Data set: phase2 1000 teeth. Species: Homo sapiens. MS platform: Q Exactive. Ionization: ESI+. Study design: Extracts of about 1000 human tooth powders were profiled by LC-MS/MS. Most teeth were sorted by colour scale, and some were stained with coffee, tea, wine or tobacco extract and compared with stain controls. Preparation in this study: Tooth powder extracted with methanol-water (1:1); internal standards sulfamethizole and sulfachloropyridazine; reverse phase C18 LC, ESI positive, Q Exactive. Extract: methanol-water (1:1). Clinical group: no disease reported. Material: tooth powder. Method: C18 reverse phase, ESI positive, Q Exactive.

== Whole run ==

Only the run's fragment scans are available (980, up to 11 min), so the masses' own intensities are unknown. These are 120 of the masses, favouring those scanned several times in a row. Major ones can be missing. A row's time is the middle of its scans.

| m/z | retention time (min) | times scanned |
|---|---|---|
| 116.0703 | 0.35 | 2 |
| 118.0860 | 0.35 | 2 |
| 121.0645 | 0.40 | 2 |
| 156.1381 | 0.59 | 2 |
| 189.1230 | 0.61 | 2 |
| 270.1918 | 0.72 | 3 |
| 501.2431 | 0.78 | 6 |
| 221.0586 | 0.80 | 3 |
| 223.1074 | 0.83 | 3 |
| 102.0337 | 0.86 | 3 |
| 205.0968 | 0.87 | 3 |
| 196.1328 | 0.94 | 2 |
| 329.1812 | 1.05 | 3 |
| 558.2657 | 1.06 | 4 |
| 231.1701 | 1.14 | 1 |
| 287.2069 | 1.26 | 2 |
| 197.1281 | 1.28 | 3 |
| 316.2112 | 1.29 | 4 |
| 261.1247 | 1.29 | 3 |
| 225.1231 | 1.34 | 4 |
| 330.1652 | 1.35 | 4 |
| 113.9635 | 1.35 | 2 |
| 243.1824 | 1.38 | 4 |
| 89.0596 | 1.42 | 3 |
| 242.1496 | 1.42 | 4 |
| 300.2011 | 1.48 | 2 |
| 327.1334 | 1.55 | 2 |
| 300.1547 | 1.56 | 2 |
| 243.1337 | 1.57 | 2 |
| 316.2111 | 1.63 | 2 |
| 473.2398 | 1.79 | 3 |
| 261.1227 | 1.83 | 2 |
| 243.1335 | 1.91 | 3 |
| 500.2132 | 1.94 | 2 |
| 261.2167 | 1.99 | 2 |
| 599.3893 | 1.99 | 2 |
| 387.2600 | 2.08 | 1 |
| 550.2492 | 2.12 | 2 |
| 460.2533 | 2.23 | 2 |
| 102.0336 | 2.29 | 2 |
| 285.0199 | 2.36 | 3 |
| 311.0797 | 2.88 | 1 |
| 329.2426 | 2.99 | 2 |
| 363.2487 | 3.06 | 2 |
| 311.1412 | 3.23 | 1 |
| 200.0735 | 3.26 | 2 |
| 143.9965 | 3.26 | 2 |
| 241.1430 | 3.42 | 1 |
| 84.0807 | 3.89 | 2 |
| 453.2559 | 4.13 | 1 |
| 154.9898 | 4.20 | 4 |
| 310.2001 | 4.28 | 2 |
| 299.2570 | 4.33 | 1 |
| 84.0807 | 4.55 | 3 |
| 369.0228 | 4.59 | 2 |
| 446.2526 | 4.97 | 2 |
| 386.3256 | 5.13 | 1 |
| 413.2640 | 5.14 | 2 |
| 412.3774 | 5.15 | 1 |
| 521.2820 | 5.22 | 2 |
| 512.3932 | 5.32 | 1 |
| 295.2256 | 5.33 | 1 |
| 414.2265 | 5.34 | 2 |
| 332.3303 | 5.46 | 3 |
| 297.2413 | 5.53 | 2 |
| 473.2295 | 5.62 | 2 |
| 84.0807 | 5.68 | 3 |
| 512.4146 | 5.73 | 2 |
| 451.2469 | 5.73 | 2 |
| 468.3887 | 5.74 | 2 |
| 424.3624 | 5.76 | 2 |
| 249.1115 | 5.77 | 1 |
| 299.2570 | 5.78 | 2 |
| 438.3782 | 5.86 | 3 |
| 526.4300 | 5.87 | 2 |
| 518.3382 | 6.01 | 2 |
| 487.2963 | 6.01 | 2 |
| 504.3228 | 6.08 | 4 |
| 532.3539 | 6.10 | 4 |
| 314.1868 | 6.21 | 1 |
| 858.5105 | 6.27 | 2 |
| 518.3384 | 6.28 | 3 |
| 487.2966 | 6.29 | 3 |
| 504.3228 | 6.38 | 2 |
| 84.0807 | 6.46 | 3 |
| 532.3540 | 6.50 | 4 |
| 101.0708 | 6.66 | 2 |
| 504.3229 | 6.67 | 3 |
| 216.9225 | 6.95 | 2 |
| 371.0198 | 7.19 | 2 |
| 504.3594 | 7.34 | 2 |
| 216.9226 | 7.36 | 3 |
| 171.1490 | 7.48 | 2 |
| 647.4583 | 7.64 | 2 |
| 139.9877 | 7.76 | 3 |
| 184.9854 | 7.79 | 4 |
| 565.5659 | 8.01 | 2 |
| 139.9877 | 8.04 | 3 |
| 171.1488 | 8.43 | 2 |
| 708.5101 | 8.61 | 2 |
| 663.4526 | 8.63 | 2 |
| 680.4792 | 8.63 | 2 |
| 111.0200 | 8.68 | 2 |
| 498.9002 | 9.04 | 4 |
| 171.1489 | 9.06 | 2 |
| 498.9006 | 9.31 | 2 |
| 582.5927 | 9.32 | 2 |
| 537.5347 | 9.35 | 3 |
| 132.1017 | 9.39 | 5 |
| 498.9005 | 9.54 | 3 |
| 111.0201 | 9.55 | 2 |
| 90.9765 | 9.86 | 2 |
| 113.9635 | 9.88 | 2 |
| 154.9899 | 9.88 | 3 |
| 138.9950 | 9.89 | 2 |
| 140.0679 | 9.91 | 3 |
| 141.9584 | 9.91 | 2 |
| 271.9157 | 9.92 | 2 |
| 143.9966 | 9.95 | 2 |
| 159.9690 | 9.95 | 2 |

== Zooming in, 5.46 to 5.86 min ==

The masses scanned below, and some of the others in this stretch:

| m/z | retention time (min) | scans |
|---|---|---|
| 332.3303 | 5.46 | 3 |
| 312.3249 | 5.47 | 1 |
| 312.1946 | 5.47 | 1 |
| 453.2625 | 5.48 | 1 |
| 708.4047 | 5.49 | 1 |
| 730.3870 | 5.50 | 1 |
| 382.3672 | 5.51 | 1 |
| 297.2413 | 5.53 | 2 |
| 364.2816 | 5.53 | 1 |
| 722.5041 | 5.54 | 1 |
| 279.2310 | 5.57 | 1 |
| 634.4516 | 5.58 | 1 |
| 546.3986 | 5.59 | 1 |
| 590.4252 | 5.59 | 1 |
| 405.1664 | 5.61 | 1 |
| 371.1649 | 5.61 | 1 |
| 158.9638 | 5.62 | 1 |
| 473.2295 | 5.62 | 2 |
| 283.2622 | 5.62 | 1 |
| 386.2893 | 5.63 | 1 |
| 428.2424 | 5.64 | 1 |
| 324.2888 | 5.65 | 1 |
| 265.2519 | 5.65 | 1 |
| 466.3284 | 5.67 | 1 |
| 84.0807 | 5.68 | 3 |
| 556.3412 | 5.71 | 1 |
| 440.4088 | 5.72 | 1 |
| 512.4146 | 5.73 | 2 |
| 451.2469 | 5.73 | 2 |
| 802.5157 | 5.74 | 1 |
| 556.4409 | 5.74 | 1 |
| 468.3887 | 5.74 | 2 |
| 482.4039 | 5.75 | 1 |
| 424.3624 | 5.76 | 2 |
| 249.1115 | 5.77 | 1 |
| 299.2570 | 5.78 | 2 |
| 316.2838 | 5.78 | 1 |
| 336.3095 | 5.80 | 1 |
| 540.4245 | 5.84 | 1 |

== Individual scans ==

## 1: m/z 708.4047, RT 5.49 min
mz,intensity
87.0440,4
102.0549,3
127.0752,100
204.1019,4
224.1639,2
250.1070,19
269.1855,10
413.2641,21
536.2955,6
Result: By mass alone: 127.0752 C7H11O2+. Candidate ion formulas, none certain: C36H58N3O11+ 0.22. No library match.

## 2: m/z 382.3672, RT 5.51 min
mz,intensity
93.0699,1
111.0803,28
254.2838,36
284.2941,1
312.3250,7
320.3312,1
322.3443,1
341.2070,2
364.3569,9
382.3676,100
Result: Composition C24H48NO2+; not identified further. Estimated probability 0.95.
Annotated peaks:
  382.3676: precursor
  364.3569: C24H46NO+
  312.3250: C20H42NO+
  254.2838: C17H36N+
  111.0803: C7H11O+

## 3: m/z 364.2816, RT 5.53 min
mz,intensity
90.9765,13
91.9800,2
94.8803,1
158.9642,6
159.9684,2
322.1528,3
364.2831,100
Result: Composition C20H39NNaO3+; not identified further. This ion alone may not settle the call.

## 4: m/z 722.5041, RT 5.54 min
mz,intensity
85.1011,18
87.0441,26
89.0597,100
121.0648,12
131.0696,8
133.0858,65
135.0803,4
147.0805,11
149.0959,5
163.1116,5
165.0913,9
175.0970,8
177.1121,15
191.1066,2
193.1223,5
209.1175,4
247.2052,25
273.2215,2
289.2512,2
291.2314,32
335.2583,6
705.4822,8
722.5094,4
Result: Tentatively CCCCCCCCCc1ccc(OCCOCCOCCOCCOCCOCCOCCOCCOCCOCCOCCO)cc1 or a related isomer (C37H68O12, [M+NH4]+). Estimated probability 0.52. Likely class: Phenol ethers.
Annotated peaks:
  722.5094: precursor
  335.2583: C21H35O3+
  291.2314: C19H31O2+
  247.2052: C17H27O+
  209.1175: C12H17O3+
  193.1223: C12H17O2+
  177.1121: C8H17O4+
  175.0970: C8H15O4+
  165.0913: C10H13O2+
  163.1116: C11H15O+
  149.0959: C10H13O+
  147.0805: C10H11O+
  135.0803: C9H11O+
  133.0858: C6H13O3+
  131.0696: C6H11O3+
  121.0648: C8H9O+
  89.0597: C4H9O2+
  87.0441: C4H7O2+
  85.1011: C6H13+
Chance of each structure for C37H68O12 [M+NH4]+:
  CCCCCCCCCc1ccc(OCCOCCOCCOCCOCCOCCOCCOCCOCCOCCOCCO)cc1, p=37%
  CCCCCCC(C)(C)c1ccc(OCCOCCOCCOCCOCCOCCOCCOCCOCCOCCOCCO)cc1, p=11%
  CCC(C)CCC(CC)c1ccc(OCCOCCOCCOCCOCCOCCOCCOCCOCCOCCOCCO)cc1, p=6%
  something else, p=46%

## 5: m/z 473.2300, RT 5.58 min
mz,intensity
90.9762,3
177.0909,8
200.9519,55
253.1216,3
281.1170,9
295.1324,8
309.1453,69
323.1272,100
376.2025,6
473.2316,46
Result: Ion formula probably C28H34NaO5+. This ion alone may not settle the call. Estimated probability 0.81.
Annotated peaks:
  473.2316: precursor
  323.1272: C20H19O4+
  309.1453: C18H22NaO3+
  295.1324: C19H19O3+
  281.1170: C18H17O3+
  177.0909: C11H13O2+

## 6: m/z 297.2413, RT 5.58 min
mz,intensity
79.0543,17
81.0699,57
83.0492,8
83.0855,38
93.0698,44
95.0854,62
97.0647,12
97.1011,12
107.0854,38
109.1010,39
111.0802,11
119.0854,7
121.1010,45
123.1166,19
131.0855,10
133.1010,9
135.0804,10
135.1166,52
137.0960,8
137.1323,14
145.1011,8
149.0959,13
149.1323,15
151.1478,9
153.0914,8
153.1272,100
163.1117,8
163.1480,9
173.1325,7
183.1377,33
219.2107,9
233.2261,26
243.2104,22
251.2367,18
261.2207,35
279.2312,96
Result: Probably FA 18:2;O, C18H32O3, as [M+H]+. Estimated probability 0.86.
Annotated peaks:
  279.2312: C18H31O2+
  261.2207: C18H29O+
  251.2367: C17H31O+
  243.2104: C18H27+
  233.2261: C17H29+
  219.2107: C16H27+
  183.1377: C11H19O2+
  163.1480: C12H19+
  163.1117: C11H15O+
  153.1272: C10H17O+
  153.0914: C9H13O2+
  151.1478: C11H19+
  149.1323: C11H17+
  149.0959: C10H13O+
  145.1011: C11H13+
  137.1323: C10H17+
  137.0960: C9H13O+
  135.1166: C10H15+
  135.0804: C9H11O+
  133.1010: C10H13+
  131.0855: C10H11+
  123.1166: C9H15+
  121.1010: C9H13+
  119.0854: C9H11+
  111.0802: C7H11O+
  109.1010: C8H13+
  107.0854: C8H11+
  97.1011: C7H13+
  97.0647: C6H9O+
  95.0854: C7H11+
  93.0698: C7H9+
  83.0855: C6H11+
  83.0492: C5H7O+
  81.0699: C6H9+
  79.0543: C6H7+

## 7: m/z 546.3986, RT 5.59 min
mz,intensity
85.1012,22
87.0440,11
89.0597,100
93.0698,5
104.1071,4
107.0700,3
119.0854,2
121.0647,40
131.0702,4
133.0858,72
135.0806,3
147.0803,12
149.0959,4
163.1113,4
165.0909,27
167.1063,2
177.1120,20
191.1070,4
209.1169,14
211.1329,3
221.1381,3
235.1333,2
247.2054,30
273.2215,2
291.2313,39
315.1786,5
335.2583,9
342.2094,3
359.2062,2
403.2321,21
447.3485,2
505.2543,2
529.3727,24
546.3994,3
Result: Tentatively CCCCCCCCCc1ccc(OCCOCCOCCOCCOCCOCCOCCO)cc1 or a related isomer (C29H52O8, [M+NH4]+). Estimated probability 0.52. Likely class: Benzene and substituted derivatives.
Annotated peaks:
  546.3994: precursor
  529.3727: C29H53O8+
  403.2321: C20H35O8+
  315.1786: C16H27O6+
  291.2313: C19H31O2+
  247.2054: C17H27O+
  209.1169: C12H17O3+
  165.0909: C10H13O2+
  163.1113: C11H15O+
  149.0959: C10H13O+
  147.0803: C10H11O+
  121.0647: C8H9O+
  93.0698: C7H9+
  87.0440: C4H7O2+
  85.1012: C6H13+
Chance of each structure for C29H52O8 [M+NH4]+:
  CCCCCCCCCc1ccc(OCCOCCOCCOCCOCCOCCOCCO)cc1, p=22%
  CCCCCCC(C)(C)c1ccc(OCCOCCOCCOCCOCCOCCOCCO)cc1, p=18%
  something else, p=60%

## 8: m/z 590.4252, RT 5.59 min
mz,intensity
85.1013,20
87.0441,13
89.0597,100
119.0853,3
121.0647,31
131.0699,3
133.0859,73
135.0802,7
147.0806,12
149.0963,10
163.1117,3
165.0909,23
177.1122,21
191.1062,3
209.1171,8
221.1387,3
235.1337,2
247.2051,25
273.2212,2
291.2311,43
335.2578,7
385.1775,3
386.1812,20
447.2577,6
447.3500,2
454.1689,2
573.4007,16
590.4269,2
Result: Tentatively CCCCCCCCCc1ccc(OCCOCCOCCOCCOCCOCCOCCOCCO)cc1 or a related isomer (C31H56O9, [M+NH4]+). Estimated probability 0.52. Likely class: Phenol ethers.
Annotated peaks:
  590.4269: precursor
  573.4007: C31H57O9+
  447.2577: C22H39O9+
  291.2311: C19H31O2+
  247.2051: C17H27O+
  209.1171: C12H17O3+
  165.0909: C10H13O2+
  149.0963: C10H13O+
  147.0806: C10H11O+
  135.0802: C9H11O+
  121.0647: C8H9O+
  87.0441: C4H7O2+
  85.1013: C6H13+
Chance of each structure for C31H56O9 [M+NH4]+:
  CCCCCCCCCc1ccc(OCCOCCOCCOCCOCCOCCOCCOCCO)cc1, p=30%
  CCCCCCC(C)(C)c1ccc(OCCOCCOCCOCCOCCOCCOCCOCCO)cc1, p=20%
  something else, p=50%

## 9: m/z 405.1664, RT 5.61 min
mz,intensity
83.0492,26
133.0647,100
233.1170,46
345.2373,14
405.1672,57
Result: Ion formula probably C23H26NaO5+. A better scan would help confirm this. Estimated probability 0.72.
Annotated peaks:
  405.1672: precursor
  233.1170: C14H17O3+
  133.0647: C9H9O+
  83.0492: C5H7O+
Chance of each structure for C23H26O5 [M+Na]+:
  COc1ccc(C2CC(=O)c3c(OC)cc(OC)c(CC=C(C)C)c3O2)cc1, p=13%
  something else, p=87%

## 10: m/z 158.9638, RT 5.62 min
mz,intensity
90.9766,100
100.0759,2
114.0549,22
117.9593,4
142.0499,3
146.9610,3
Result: Reads as salt cluster ion. Estimated probability 0.65.

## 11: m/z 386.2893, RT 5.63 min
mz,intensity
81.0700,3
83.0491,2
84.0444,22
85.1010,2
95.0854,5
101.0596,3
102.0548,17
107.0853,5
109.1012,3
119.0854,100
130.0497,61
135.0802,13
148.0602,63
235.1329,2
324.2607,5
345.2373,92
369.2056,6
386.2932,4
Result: Tentatively N-Palmitoyl glutamic acid, CCCCCCCCCCCCCCCC(=O)NC(CCC(=O)O)C(=O)O or a related isomer (C21H39NO5, [M+H]+). Estimated probability 0.66. Likely class: Carboxylic acids and derivatives.
Annotated peaks:
  386.2932: precursor
  148.0602: C5H10NO4+
  135.0802: C9H11O+
  130.0497: C5H8NO3+
  119.0854: C9H11+
  107.0853: C8H11+
  102.0548: C4H8NO2+
  95.0854: C7H11+
  84.0444: C4H6NO+

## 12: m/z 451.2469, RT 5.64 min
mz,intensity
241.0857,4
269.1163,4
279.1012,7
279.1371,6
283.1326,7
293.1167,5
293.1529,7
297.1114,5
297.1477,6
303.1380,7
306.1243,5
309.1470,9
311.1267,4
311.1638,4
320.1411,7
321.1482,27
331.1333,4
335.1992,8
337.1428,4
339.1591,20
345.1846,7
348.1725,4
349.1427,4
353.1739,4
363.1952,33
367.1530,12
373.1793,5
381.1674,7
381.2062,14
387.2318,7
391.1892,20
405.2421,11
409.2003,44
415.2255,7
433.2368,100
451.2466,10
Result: Composition C28H35O5+; not identified further. Estimated probability 0.98.
Annotated peaks:
  451.2466: precursor
  433.2368: C28H33O4+
  415.2255: C28H31O3+
  409.2003: C25H29O5+
  405.2421: C27H33O3+
  391.1892: C25H27O4+
  387.2318: C27H31O2+
  381.2062: C24H29O4+
  381.1674: C23H25O5+
  373.1793: C25H25O3+
  367.1530: C22H23O5+
  363.1952: C24H27O3+
  349.1427: C22H21O4+
  345.1846: C24H25O2+
  339.1591: C21H23O4+
  335.1992: C23H27O2+
  321.1482: C21H21O3+
  309.1470: C20H21O3+
  303.1380: C21H19O2+
  297.1477: C19H21O3+
  297.1114: C18H17O4+
  293.1529: C20H21O2+
  293.1167: C19H17O3+
  283.1326: C18H19O3+
  279.1371: C19H19O2+
  279.1012: C18H15O3+
  241.0857: C15H13O3+

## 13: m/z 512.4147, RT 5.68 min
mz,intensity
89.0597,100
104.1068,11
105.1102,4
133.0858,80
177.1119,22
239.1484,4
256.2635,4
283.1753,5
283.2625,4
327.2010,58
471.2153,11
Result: Likely formula C26H54O8 ([M+NH4]+, ion C26H58NO8+). Estimated probability 0.95. Likely class: Organooxygen compounds.
Annotated peaks:
  327.2010: C14H31O8+
  283.1753: C12H27O7+
  256.2635: C16H34NO+
  239.1484: C10H23O6+
  177.1119: C8H17O4+
  133.0858: C6H13O3+
  89.0597: C4H9O2+

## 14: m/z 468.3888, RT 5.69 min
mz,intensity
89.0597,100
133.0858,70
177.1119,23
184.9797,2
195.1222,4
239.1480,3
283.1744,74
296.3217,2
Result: Likely formula C24H50O7 ([M+NH4]+, ion C24H54NO7+). Estimated probability 0.84. Likely class: Organooxygen compounds.
Annotated peaks:
  283.1744: C12H27O7+
  195.1222: C8H19O5+
Chance of each structure for C24H50O7 [M+NH4]+:
  Hexaethylene glycol monododecyl ether, CCCCCCCCCCCCOCCOCCOCCOCCOCCOCCO, p=38%
  CCCCCCCCCCC(C)OCCOCCOCCOCCOCCOCCO (in silico), p=5%
  something else, p=57%

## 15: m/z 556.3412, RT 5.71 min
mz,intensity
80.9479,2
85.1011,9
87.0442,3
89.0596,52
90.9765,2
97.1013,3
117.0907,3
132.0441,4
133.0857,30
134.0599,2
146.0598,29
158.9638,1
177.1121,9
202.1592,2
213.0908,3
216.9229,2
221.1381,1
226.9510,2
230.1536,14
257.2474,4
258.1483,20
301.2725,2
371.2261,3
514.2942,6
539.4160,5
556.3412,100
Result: Mass differences fit C3H6 to 514.2942. By mass alone: 133.0857 C6H13O3+, 117.0907 C6H13O2+, 97.1013 C7H13+, 89.0596 C4H9O2+, 87.0442 C4H7O2+, 85.1011 C6H13+. Possible markers: 133.0857 (polyethylene glycol unit), 89.0596 (polyethylene glycol unit). No formula scored well. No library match.

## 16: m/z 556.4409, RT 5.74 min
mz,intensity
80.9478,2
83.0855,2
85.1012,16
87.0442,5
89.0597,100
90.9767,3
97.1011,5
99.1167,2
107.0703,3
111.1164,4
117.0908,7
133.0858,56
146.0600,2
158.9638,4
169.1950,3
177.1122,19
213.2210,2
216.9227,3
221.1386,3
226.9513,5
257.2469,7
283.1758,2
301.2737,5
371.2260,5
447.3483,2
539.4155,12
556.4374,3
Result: Tentatively Octaethylene glycol monododecyl ether, CCCCCCCCCCCCOCCOCCOCCOCCOCCOCCOCCOCCO or a related isomer (C28H58O9, [M+NH4]+). Estimated probability 0.58. Likely class: Organooxygen compounds.
Annotated peaks:
  556.4374: precursor
  539.4155: C28H59O9+
  371.2260: C16H35O9+
  301.2737: C18H37O3+
  257.2469: C16H33O2+
  177.1122: C8H17O4+
  133.0858: C6H13O3+
  117.0908: C6H13O2+
  111.1164: C8H15+
  97.1011: C7H13+
  89.0597: C4H9O2+
  87.0442: C4H7O2+
  85.1012: C6H13+

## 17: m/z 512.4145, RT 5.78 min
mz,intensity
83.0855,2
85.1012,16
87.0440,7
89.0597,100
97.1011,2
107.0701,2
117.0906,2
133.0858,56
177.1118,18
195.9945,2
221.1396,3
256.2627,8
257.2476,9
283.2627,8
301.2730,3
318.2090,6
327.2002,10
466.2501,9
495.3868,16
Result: Tentatively Dodecylheptaglycol, CCCCCCCCCCCCOCCOCCOCCOCCOCCOCCOCCO or a related isomer (C26H54O8, [M+NH4]+). Estimated probability 0.70. Likely class: Organooxygen compounds.
Annotated peaks:
  495.3868: C26H55O8+
  327.2002: C14H31O8+
  257.2476: C16H33O2+
  256.2627: C16H34NO+
  177.1118: C8H17O4+
  133.0858: C6H13O3+
  89.0597: C4H9O2+
  87.0440: C4H7O2+
  85.1012: C6H13+

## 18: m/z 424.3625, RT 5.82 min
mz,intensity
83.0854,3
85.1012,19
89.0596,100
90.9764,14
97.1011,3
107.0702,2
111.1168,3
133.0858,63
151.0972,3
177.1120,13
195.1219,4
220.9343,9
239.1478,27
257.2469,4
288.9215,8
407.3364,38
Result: Likely Laureth-5, CCCCCCCCCCCCOCCOCCOCCOCCOCCO or a close isomer (C22H46O6, [M+NH4]+). Estimated probability 0.81. Likely class: Organooxygen compounds.
Annotated peaks:
  407.3364: C22H47O6+
  239.1478: C10H23O6+
  85.1012: C6H13+

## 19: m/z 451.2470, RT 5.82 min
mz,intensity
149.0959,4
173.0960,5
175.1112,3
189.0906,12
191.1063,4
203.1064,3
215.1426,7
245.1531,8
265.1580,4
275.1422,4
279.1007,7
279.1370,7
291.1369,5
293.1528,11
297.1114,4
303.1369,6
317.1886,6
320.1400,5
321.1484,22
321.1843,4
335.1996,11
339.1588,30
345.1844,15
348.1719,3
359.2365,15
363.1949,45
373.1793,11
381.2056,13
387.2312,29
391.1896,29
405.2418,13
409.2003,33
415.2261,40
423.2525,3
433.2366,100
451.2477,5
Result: Composition C28H35O5+; not identified further. Estimated probability 0.98.
Annotated peaks:
  451.2477: precursor
  433.2366: C28H33O4+
  415.2261: C28H31O3+
  409.2003: C25H29O5+
  405.2418: C27H33O3+
  391.1896: C25H27O4+
  387.2312: C27H31O2+
  381.2056: C24H29O4+
  373.1793: C25H25O3+
  363.1949: C24H27O3+
  359.2365: C26H31O+
  345.1844: C24H25O2+
  339.1588: C21H23O4+
  335.1996: C23H27O2+
  321.1843: C22H25O2+
  321.1484: C21H21O3+
  317.1886: C23H25O+
  303.1369: C21H19O2+
  297.1114: C18H17O4+
  293.1528: C20H21O2+
  291.1369: C20H19O2+
  279.1370: C19H19O2+
  279.1007: C18H15O3+
  245.1531: C16H21O2+
  215.1426: C15H19O+
  191.1063: C12H15O2+
  189.0906: C12H13O2+
  173.0960: C12H13O+

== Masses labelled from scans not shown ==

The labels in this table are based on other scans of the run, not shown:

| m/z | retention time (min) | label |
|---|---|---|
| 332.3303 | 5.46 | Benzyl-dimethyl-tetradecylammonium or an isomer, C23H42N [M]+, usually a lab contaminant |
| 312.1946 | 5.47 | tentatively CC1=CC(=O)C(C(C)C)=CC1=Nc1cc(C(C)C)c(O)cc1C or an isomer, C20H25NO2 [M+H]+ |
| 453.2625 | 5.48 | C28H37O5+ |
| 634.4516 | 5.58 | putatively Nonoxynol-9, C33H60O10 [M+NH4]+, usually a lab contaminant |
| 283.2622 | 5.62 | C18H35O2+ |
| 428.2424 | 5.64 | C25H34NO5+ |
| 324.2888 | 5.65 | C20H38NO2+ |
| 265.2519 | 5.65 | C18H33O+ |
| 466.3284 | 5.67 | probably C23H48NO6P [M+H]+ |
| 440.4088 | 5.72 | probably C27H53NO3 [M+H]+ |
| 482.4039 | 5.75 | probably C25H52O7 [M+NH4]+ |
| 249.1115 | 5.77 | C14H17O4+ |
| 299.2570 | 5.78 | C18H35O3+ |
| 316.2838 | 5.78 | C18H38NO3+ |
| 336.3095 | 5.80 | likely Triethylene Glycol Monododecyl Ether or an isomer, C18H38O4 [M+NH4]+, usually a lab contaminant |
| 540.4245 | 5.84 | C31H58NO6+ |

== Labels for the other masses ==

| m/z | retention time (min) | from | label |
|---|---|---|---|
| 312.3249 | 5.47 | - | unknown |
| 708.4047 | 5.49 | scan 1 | unknown |
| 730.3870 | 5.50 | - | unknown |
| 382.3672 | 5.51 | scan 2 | C24H48NO2+ |
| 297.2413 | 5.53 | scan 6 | likely FA 18:2;O, C18H32O3 [M+H]+ |
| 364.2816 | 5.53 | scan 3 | probably C20H39NNaO3+ |
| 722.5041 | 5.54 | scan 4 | tentatively CCCCCCCCCc1ccc(OCCOCCOCCOCCOCCOCCOCCOCCOCCOCCOCCO)cc1 or an isomer, C37H68O12 [M+NH4]+, usually a lab contaminant |
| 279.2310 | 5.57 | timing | probably [M+H-H2O]+ of the molecule that gives 297.2413 (likely FA 18:2;O) |
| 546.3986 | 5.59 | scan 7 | tentatively CCCCCCCCCc1ccc(OCCOCCOCCOCCOCCOCCOCCO)cc1 or an isomer, C29H52O8 [M+NH4]+, usually a lab contaminant |
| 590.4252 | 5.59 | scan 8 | tentatively CCCCCCCCCc1ccc(OCCOCCOCCOCCOCCOCCOCCOCCO)cc1 or an isomer, C31H56O9 [M+NH4]+, usually a lab contaminant |
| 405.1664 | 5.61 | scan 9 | tentatively C23H26NaO5+ |
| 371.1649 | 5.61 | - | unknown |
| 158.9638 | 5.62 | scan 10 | probably a salt cluster ion |
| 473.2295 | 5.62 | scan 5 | tentatively C28H34NaO5+ |
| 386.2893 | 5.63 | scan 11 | tentatively N-Palmitoyl glutamic acid or an isomer, C21H39NO5 [M+H]+ |
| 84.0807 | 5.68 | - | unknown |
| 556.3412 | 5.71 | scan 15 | unknown |
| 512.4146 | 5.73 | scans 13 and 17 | tentatively Dodecylheptaglycol or an isomer, C26H54O8 [M+NH4]+, usually a lab contaminant |
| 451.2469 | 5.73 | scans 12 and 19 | C28H35O5+ |
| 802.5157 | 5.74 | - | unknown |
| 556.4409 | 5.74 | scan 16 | tentatively Octaethylene glycol monododecyl ether or an isomer, C28H58O9 [M+NH4]+, usually a lab contaminant |
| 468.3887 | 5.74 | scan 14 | probably C24H50O7 [M+NH4]+, in a PEG-type series, so probably a contaminant |
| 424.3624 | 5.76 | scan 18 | likely Laureth-5 or an isomer, C22H46O6 [M+NH4]+, usually a lab contaminant |

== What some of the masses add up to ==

- At 5.53 min, 2 masses probably come from one molecule, likely FA 18:2;O (C18H32O3): 297.2413 [M+H]+ and 279.2310 [M+H-H2O]+.